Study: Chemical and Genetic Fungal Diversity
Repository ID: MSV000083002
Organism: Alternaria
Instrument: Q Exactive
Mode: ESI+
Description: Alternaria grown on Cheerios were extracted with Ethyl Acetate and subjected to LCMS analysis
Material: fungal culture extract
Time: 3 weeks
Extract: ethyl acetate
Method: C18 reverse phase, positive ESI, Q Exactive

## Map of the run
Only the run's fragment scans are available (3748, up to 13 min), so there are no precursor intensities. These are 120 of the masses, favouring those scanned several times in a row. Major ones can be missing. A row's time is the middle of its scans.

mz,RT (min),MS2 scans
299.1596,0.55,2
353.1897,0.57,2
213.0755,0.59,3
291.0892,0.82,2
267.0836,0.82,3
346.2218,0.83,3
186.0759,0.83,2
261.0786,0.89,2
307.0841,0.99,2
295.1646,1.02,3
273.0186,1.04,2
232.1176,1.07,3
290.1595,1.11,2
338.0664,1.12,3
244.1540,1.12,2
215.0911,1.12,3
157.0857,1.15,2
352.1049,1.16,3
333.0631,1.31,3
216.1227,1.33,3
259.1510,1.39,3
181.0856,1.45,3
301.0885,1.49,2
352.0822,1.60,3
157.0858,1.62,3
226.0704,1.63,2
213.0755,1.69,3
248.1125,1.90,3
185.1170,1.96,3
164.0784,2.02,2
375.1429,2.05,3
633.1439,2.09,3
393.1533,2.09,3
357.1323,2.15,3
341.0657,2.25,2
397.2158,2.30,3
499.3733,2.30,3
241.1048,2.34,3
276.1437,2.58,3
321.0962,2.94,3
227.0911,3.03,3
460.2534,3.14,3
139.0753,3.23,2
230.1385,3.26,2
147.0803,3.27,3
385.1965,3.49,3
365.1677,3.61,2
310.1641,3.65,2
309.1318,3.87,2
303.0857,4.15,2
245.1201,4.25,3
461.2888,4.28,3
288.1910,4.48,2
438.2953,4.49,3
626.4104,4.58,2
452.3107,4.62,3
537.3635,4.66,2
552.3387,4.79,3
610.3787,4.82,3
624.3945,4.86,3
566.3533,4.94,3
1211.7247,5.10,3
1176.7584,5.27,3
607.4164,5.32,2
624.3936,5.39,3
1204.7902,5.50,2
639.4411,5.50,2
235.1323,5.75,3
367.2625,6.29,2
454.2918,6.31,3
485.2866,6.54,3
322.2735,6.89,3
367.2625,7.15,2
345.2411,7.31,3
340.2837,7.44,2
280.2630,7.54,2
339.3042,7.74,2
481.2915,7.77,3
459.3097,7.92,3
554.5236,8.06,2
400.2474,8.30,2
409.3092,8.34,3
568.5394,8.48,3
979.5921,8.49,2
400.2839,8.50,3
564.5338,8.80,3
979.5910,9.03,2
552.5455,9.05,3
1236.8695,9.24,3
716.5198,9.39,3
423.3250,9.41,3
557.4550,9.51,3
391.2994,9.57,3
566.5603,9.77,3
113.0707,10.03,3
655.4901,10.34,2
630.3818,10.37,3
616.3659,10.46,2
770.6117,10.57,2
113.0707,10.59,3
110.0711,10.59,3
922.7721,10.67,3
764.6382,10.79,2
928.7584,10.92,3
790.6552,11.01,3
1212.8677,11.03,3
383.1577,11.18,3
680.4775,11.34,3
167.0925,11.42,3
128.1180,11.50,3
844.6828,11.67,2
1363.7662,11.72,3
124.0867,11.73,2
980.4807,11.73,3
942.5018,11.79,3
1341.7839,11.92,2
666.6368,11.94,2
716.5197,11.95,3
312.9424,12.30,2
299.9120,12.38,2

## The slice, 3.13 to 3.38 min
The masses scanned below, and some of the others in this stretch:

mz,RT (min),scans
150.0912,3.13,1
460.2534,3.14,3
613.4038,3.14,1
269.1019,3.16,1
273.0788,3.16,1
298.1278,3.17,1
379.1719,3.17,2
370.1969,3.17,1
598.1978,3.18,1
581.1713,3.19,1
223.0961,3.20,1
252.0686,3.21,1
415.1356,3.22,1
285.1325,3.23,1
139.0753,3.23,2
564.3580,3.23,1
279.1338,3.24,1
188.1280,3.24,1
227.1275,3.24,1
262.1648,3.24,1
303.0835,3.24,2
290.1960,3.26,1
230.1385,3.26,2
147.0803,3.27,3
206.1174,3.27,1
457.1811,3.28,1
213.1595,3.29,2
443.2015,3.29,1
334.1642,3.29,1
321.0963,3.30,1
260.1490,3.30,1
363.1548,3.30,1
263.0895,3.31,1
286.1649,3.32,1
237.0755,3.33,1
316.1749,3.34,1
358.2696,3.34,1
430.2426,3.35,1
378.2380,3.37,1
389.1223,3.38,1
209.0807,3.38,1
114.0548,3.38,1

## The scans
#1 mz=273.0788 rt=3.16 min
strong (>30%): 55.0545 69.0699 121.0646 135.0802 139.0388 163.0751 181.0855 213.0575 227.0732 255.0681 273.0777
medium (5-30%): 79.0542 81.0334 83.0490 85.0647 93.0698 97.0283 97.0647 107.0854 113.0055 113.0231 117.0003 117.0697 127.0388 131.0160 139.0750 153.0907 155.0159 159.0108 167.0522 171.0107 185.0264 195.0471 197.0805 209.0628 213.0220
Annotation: Composition C12H17O5S+; not identified further.
Annotated peaks: 55.0545 C4H7+; 69.0699 C5H9+; 79.0542 C6H7+; 81.0334 C5H5O+; 83.0490 C5H7O+; 85.0647 C5H9O+; 93.0698 C7H9+; 97.0283 C5H5O2+; 97.0647 C6H9O+; 107.0854 C8H11+; 113.0055 C5H5OS+; 113.0231 C5H5O3+; 117.0003 C4H5O2S+; 117.0697 C9H9+; 121.0646 C8H9O+; 127.0388 C6H7O3+; 131.0160 C5H7O2S+; 135.0802 C9H11O+; 139.0388 C7H7O3+; 139.0750 C8H11O2+; 153.0907 C9H13O2+; 155.0159 C7H7O2S+; 159.0108 C6H7O3S+; 163.0751 C10H11O2+; 167.0522 C9H11OS+; 171.0107 C7H7O3S+; 181.0855 C10H13O3+ (loss of C2H4O2S); 185.0264 C8H9O3S+ (loss of C4H8O2); 195.0471 C10H11O2S+ (loss of C2H6O3); 197.0805 C10H13O4+ (loss of C2H4OS); 209.0628 C11H13O2S+ (loss of CH2O2 + H2O); 213.0220 C9H9O4S+ (loss of C3H8O); 213.0575 C10H13O3S+ (loss of C2H4O2); 227.0732 C11H15O3S+ (loss of CH2O2); 255.0681 C12H15O4S+ (loss of H2O); 273.0777 precursor

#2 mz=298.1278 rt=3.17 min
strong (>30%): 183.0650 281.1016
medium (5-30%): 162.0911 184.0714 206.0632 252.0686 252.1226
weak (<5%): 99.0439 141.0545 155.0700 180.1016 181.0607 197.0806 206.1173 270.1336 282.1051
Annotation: Composition C14H20NO6+; not identified further.
Annotated peaks: 162.0911 C10H12NO+; 183.0650 C9H11O4+; 197.0806 C10H13O4+; 252.1226 C13H18NO4+ (loss of CH2O2); 281.1016 C14H17O6+ (loss of NH3)

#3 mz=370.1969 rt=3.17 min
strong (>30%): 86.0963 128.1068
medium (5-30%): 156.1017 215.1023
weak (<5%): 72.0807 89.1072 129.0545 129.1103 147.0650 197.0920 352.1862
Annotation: Likely formula C17H27N3O6 ([M+H]+, ion C17H28N3O6+). Class: Carboxylic acids and derivatives.
Annotated peaks: 86.0963 C5H12N+; 128.1068 C7H14NO+; 156.1017 C8H14NO2+; 215.1023 C9H15N2O4+

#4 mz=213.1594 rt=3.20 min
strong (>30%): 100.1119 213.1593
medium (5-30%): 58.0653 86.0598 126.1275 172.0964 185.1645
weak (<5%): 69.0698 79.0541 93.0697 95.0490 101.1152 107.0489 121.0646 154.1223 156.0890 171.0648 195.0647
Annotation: Likely formula C11H20N2O2 ([M+H]+, ion C11H21N2O2+).
Annotated peaks: 58.0653 C3H8N+; 86.0598 C4H8NO+; 93.0697 C7H9+; 100.1119 C6H14N+; 126.1275 C8H16N+ (loss of C3H5NO2); 154.1223 C9H16NO+ (loss of C2H5NO); 185.1645 C10H21N2O+ (loss of CO); 213.1593 precursor

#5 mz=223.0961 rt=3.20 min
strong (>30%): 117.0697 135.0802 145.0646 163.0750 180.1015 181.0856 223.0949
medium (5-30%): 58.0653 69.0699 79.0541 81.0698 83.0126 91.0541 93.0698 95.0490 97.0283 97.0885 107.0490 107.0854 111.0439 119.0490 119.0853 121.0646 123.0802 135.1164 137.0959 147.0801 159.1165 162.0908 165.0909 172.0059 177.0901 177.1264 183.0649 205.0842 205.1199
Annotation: Composition C12H15O4+; not identified further. May be an in-source fragment.
Annotated peaks: 69.0699 C5H9+; 79.0541 C6H7+; 81.0698 C6H9+; 83.0126 C4H3O2+; 91.0541 C7H7+; 93.0698 C7H9+; 95.0490 C6H7O+; 97.0283 C5H5O2+; 107.0490 C7H7O+; 107.0854 C8H11+; 111.0439 C6H7O2+; 117.0697 C9H9+; 119.0490 C8H7O+; 119.0853 C9H11+; 121.0646 C8H9O+; 123.0802 C8H11O+; 135.0802 C9H11O+ (loss of C3H4O3); 135.1164 C10H15+ (loss of C2O4); 137.0959 C9H13O+ (loss of C3H2O3); 145.0646 C10H9O+ (loss of C2H6O3); 147.0801 C10H11O+ (loss of C2H4O3); 163.0750 C10H11O2+ (loss of C2H4O2); 165.0909 C10H13O2+ (loss of C2H2O2); 177.0901 C11H13O2+ (loss of CH2O2); 181.0856 C10H13O3+ (loss of C2H2O); 183.0649 C9H11O4+ (loss of C3H4); 223.0949 precursor

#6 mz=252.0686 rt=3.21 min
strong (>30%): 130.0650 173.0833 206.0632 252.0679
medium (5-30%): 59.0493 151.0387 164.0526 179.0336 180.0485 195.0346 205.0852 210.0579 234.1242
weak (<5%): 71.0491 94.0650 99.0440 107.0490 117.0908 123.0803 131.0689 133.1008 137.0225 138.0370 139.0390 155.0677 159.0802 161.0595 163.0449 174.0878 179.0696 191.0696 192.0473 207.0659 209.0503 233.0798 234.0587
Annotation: Composition C12H14NO3S+; not identified further.
Annotated peaks: 59.0493 C3H7O+; 71.0491 C4H7O+; 94.0650 C6H8N+; 99.0440 C5H7O2+; 107.0490 C7H7O+; 130.0650 C9H8N+; 138.0370 C7H8NS+; 151.0387 C8H7O3+; 164.0526 C9H10NS+ (loss of C3H4O3); 173.0833 C11H11NO+•; 179.0696 C10H11O3+ (loss of C2H3NS); 191.0696 C11H11O3+ (loss of CH3NS); 195.0346 C9H9NO2S+•; 205.0852 C12H13O3+ (loss of HNS); 206.0632 C11H12NOS+ (loss of CH2O2); 210.0579 C10H12NO2S+ (loss of C2H2O); 252.0679 precursor

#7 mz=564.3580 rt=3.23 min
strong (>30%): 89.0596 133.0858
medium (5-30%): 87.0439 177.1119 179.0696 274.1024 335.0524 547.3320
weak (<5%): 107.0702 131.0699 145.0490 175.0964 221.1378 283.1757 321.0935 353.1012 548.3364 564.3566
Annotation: Level 3: C24H50O13 | [M+NH4]+ | dodecaethylene glycol or isomer | OCCOCCOCCOCCOCCOCCOCCOCCOCCOCCOCCOCCO.
Annotated peaks: 87.0439 C4H7O2+; 89.0596 C4H9O2+; 131.0699 C6H11O3+; 133.0858 C6H13O3+; 175.0964 C8H15O4+; 177.1119 C8H17O4+; 221.1378 C10H21O5+; 547.3320 C24H51O13+ (loss of NH3); 564.3566 precursor

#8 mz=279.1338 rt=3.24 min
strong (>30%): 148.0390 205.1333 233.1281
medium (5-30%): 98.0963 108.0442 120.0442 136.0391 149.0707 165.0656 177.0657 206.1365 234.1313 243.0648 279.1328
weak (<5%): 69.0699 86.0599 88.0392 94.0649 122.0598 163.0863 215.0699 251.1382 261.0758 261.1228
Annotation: Best ion formula, uncertain: C14H19N2O4+.
Annotated peaks: 98.0963 C6H12N+; 108.0442 C6H6NO+; 120.0442 C7H6NO+; 136.0391 C7H6NO2+; 148.0390 C8H6NO2+; 149.0707 C8H9N2O+; 165.0656 C8H9N2O2+; 177.0657 C9H9N2O2+; 205.1333 C12H17N2O+ (loss of C2H2O3); 233.1281 C13H17N2O2+ (loss of CH2O2); 279.1328 precursor

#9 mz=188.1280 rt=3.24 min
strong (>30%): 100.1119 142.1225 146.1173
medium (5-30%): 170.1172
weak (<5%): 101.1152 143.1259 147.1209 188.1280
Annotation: Likely formula C9H17NO3 ([M+H]+, ion C9H18NO3+).
Ranked candidates for C9H17NO3 [M+H]+: 2-acetamidoheptanoic acid, CCCCCC(NC(C)=O)C(=O)O (0.32); not listed (0.68)
Annotated peaks: 100.1119 C6H14N+ (loss of C3H4O3); 142.1225 C8H16NO+ (loss of CH2O2); 146.1173 C7H16NO2+ (loss of C2H2O); 170.1172 C9H16NO2+ (loss of H2O); 188.1280 precursor

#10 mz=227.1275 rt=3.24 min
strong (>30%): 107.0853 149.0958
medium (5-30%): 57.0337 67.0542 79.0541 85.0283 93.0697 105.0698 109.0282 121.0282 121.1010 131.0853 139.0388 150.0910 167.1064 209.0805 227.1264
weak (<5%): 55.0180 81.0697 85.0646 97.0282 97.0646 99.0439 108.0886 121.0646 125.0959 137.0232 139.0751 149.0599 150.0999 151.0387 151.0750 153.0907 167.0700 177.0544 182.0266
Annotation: Composition C12H19O4+; not identified further.
Annotated peaks: 57.0337 C3H5O+; 67.0542 C5H7+; 79.0541 C6H7+; 85.0283 C4H5O2+; 93.0697 C7H9+; 105.0698 C8H9+; 107.0853 C8H11+; 109.0282 C6H5O2+; 121.0282 C7H5O2+; 121.1010 C9H13+; 131.0853 C10H11+; 139.0388 C7H7O3+ (loss of C5H12O); 149.0599 C9H9O2+; 149.0958 C10H13O+ (loss of C2H6O3); 167.0700 C9H11O3+ (loss of C3H8O); 167.1064 C10H15O2+ (loss of C2H4O2); 227.1264 precursor

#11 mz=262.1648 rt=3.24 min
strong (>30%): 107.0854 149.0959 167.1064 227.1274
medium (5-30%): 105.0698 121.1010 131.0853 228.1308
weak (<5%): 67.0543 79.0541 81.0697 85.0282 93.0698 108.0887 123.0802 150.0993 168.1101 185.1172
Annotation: Likely formula C12H20O5 ([M+NH4]+, ion C12H24NO5+).
Annotated peaks: 93.0698 C7H9+; 105.0698 C8H9+; 107.0854 C8H11+; 121.1010 C9H13+; 131.0853 C10H11+; 149.0959 C10H13O+; 167.1064 C10H15O2+; 227.1274 C12H19O4+ (loss of H2O + NH3)

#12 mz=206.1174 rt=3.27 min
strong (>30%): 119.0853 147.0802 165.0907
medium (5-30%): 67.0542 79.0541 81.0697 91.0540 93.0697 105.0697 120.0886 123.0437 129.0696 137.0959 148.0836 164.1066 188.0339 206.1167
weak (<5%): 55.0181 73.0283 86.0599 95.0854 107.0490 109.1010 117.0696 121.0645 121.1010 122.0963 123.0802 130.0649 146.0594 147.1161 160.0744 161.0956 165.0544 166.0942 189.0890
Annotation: Composition C12H16NO2+; not identified further.
Annotated peaks: 55.0181 C3H3O+; 67.0542 C5H7+; 79.0541 C6H7+; 81.0697 C6H9+; 91.0540 C7H7+; 93.0697 C7H9+; 105.0697 C8H9+; 119.0853 C9H11+ (loss of C3H5NO2); 122.0963 C8H12N+ (loss of C4H4O2); 123.0437 C7H7O2+ (loss of C5H9N); 129.0696 C10H9+ (loss of C2H7NO2); 137.0959 C9H13O+ (loss of C3H3NO); 147.0802 C10H11O+ (loss of C2H5NO); 164.1066 C10H14NO+ (loss of C2H2O); 165.0907 C10H13O2+ (loss of C2H3N); 206.1167 precursor

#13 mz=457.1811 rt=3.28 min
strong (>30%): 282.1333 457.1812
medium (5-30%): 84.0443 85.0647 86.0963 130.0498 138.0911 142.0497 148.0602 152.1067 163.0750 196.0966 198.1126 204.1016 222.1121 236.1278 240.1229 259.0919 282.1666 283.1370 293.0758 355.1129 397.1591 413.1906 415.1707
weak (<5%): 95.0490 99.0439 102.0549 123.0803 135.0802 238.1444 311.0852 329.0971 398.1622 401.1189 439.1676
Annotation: Likely formula C20H28N2O10 ([M+H]+, ion C20H29N2O10+).
Annotated peaks: 84.0443 C4H6NO+; 85.0647 C5H9O+; 86.0963 C5H12N+; 95.0490 C6H7O+; 99.0439 C5H7O2+; 102.0549 C4H8NO2+; 123.0803 C8H11O+; 130.0498 C5H8NO3+; 135.0802 C9H11O+; 138.0911 C8H12NO+; 142.0497 C6H8NO3+; 148.0602 C5H10NO4+; 152.1067 C9H14NO+; 163.0750 C10H11O2+; 196.0966 C10H14NO3+; 198.1126 C10H16NO3+; 204.1016 C12H14NO2+; 222.1121 C12H16NO3+; 236.1278 C13H18NO3+; 240.1229 C12H18NO4+; 259.0919 C10H15N2O6+; 282.1333 C14H20NO5+; 293.0758 C13H13N2O6+; 329.0971 C13H17N2O8+; 355.1129 C15H19N2O8+; 397.1591 C18H25N2O8+ (loss of C2H4O2); 401.1189 C16H21N2O10+ (loss of C4H8); 413.1906 C19H29N2O8+ (loss of CO2); 415.1707 C18H27N2O9+ (loss of C2H2O); 457.1812 precursor

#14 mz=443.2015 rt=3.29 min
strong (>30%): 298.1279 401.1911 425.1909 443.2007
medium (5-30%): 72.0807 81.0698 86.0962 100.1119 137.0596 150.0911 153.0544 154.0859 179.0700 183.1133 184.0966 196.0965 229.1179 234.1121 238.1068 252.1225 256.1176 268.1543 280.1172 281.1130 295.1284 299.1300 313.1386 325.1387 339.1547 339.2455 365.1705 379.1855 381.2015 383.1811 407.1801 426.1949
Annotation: Likely formula C20H30N2O9 ([M+H]+, ion C20H31N2O9+). Class: Carboxylic acids and derivatives.
Annotated peaks: 72.0807 C4H10N+; 81.0698 C6H9+; 86.0962 C5H12N+; 100.1119 C6H14N+; 137.0596 C8H9O2+; 150.0911 C9H12NO+; 153.0544 C8H9O3+; 154.0859 C8H12NO2+; 179.0700 C10H11O3+; 183.1133 C9H15N2O2+; 184.0966 C9H14NO3+; 196.0965 C10H14NO3+; 229.1179 C10H17N2O4+; 234.1121 C13H16NO3+; 238.1068 C12H16NO4+; 252.1225 C13H18NO4+; 256.1176 C12H18NO5+; 268.1543 C14H22NO4+; 280.1172 C14H18NO5+; 281.1130 C13H17N2O5+; 295.1284 C14H19N2O5+; 298.1279 C14H20NO6+; 313.1386 C14H21N2O6+; 325.1387 C15H21N2O6+; 339.1547 C16H23N2O6+; 365.1705 C18H25N2O6+ (loss of C2H6O3); 379.1855 C19H27N2O6+ (loss of CH2O2 + H2O); 381.2015 C19H29N2O6+ (loss of CH2O3); 383.1811 C18H27N2O7+ (loss of C2H4O2); 401.1911 C18H29N2O8+ (loss of C2H2O); 407.1801 C20H27N2O7+ (loss of 2 H2O); 425.1909 C20H29N2O8+ (loss of H2O); 443.2007 precursor

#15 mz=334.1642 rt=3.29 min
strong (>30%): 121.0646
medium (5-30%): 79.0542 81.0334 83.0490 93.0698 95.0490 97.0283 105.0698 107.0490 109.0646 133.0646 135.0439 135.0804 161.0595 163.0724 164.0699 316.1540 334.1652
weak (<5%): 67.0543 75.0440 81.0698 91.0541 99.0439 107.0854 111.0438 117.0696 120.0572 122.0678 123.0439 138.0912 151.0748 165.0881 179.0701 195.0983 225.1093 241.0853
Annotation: Composition C18H24NO5+; not identified further.
Annotated peaks: 79.0542 C6H7+; 81.0334 C5H5O+; 81.0698 C6H9+; 83.0490 C5H7O+; 91.0541 C7H7+; 93.0698 C7H9+; 95.0490 C6H7O+; 97.0283 C5H5O2+; 105.0698 C8H9+; 107.0490 C7H7O+; 109.0646 C7H9O+; 121.0646 C8H9O+; 123.0439 C7H7O2+; 133.0646 C9H9O+; 135.0439 C8H7O2+; 135.0804 C9H11O+; 138.0912 C8H12NO+; 161.0595 C10H9O2+; 164.0699 C9H10NO2+; 179.0701 C10H11O3+; 316.1540 C18H22NO4+ (loss of H2O); 334.1652 precursor

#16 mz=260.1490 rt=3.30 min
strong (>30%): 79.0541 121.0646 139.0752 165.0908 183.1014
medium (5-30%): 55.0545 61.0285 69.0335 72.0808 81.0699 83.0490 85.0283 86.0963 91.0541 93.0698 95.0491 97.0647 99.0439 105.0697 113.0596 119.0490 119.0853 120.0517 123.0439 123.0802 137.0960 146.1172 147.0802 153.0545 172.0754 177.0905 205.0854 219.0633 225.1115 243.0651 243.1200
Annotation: Composition C12H22NO5+; not identified further.
Annotated peaks: 55.0545 C4H7+; 61.0285 C2H5O2+; 69.0335 C4H5O+; 79.0541 C6H7+; 81.0699 C6H9+; 83.0490 C5H7O+; 85.0283 C4H5O2+; 91.0541 C7H7+; 93.0698 C7H9+; 95.0491 C6H7O+; 97.0647 C6H9O+; 99.0439 C5H7O2+; 105.0697 C8H9+; 113.0596 C6H9O2+; 119.0490 C8H7O+; 119.0853 C9H11+; 121.0646 C8H9O+; 123.0439 C7H7O2+; 123.0802 C8H11O+; 137.0960 C9H13O+; 139.0752 C8H11O2+; 147.0802 C10H11O+; 165.0908 C10H13O2+; 172.0754 C11H10NO+; 177.0905 C11H13O2+; 183.1014 C10H15O3+ (loss of C2H7NO2); 225.1115 C12H17O4+ (loss of H2O + NH3)

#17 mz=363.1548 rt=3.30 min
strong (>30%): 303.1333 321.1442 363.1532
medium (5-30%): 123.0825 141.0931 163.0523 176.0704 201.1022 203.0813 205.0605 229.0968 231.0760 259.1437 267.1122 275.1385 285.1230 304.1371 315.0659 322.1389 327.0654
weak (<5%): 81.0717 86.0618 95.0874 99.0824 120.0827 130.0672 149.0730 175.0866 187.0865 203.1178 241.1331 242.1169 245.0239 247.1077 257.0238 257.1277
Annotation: Precursor loses C2H2O to 321.1442, C2H4O2 to 303.1333. Formula candidates: C18H23N2O6+ 0.17. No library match.

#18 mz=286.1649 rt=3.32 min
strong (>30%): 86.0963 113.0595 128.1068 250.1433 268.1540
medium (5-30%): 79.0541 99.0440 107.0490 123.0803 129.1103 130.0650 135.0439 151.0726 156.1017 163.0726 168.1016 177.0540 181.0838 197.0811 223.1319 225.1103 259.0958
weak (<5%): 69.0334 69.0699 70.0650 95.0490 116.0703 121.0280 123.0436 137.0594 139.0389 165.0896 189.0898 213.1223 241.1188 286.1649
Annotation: Likely formula C14H23NO5 ([M+H]+, ion C14H24NO5+).
Annotated peaks: 69.0334 C4H5O+; 69.0699 C5H9+; 70.0650 C4H8N+; 79.0541 C6H7+; 86.0963 C5H12N+; 95.0490 C6H7O+; 99.0440 C5H7O2+; 107.0490 C7H7O+; 113.0595 C6H9O2+; 116.0703 C5H10NO2+; 121.0280 C7H5O2+; 123.0436 C7H7O2+; 123.0803 C8H11O+; 128.1068 C7H14NO+; 130.0650 C9H8N+; 135.0439 C8H7O2+; 137.0594 C8H9O2+; 139.0389 C7H7O3+; 156.1017 C8H14NO2+; 168.1016 C9H14NO2+; 189.0898 C12H13O2+; 197.0811 C10H13O4+ (loss of C4H11NO); 223.1319 C13H19O3+ (loss of CH5NO2); 250.1433 C14H20NO3+ (loss of 2 H2O); 268.1540 C14H22NO4+ (loss of H2O); 286.1649 precursor

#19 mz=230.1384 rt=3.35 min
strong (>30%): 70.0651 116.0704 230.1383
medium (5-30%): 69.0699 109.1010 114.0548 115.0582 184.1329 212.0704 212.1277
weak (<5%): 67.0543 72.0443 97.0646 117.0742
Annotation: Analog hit: 3-hydroxynonanoyl proline | CCCCCCC(O)CC(=O)N1CCCC1C(=O)O | [M+H]+ | delta -42.0470 | -C3H6. So [M+H]+ of C11H19NO4. Likely change: C3H6 fewer (shorter chain). The scaffold is a hypothesis.
Annotated peaks: 67.0543 C5H7+; 69.0699 C5H9+; 70.0651 C4H8N+; 97.0646 C6H9O+; 114.0548 C5H8NO2+; 116.0704 C5H10NO2+; 184.1329 C10H18NO2+ (loss of CH2O2); 212.1277 C11H18NO3+ (loss of H2O); 230.1383 precursor

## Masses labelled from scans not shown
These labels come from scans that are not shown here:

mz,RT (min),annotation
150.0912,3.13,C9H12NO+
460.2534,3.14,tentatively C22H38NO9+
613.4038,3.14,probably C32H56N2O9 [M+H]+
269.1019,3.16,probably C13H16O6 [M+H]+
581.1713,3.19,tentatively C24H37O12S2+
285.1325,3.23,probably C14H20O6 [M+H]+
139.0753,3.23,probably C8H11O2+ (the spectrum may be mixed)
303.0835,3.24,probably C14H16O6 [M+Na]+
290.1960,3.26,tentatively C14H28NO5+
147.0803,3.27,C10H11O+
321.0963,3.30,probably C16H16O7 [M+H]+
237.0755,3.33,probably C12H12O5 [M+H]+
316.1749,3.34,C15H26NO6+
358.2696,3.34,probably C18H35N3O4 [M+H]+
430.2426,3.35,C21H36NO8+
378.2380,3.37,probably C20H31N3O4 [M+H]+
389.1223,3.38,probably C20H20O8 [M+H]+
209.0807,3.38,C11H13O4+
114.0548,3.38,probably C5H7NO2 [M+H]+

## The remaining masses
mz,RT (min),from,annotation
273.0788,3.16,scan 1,C12H17O5S+
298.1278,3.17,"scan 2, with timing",probably [M+NH4]+ of the molecule that gives 303.0835 (C14H16O6)
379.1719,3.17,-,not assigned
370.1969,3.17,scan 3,probably C17H27N3O6 [M+H]+
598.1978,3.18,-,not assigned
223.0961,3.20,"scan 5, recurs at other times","C12H15O4+ (perhaps background, or a peak's tail)"
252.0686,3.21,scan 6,C12H14NO3S+
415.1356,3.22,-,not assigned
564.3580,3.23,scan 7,"tentatively dodecaethylene glycol or an isomer, C24H50O13 [M+NH4]+, usually a lab contaminant"
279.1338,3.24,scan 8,tentatively C14H19N2O4+
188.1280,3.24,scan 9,probably C9H17NO3 [M+H]+
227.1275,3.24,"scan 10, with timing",probably [M+H-H2O]+ of the molecule that gives 262.1648 (C12H20O5)
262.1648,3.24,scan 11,probably C12H20O5 [M+NH4]+
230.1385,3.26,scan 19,probably C11H19NO4 [M+H]+
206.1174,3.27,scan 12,C12H16NO2+
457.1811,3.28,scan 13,probably C20H28N2O10 [M+H]+
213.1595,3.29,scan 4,probably C11H20N2O2 [M+H]+
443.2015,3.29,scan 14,probably C20H30N2O9 [M+H]+
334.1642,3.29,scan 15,C18H24NO5+
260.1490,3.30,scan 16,C12H22NO5+
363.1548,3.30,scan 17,not assigned
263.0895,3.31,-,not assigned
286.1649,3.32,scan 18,probably C14H23NO5 [M+H]+

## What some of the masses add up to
- At 3.24 min, 2 masses probably come from one molecule, C12H20O5: 262.1648 [M+NH4]+ and 227.1275 [M+H-H2O]+.
- At 3.24 min, 2 masses probably come from one molecule, C14H16O6: 303.0835 [M+Na]+ and 298.1278 [M+NH4]+.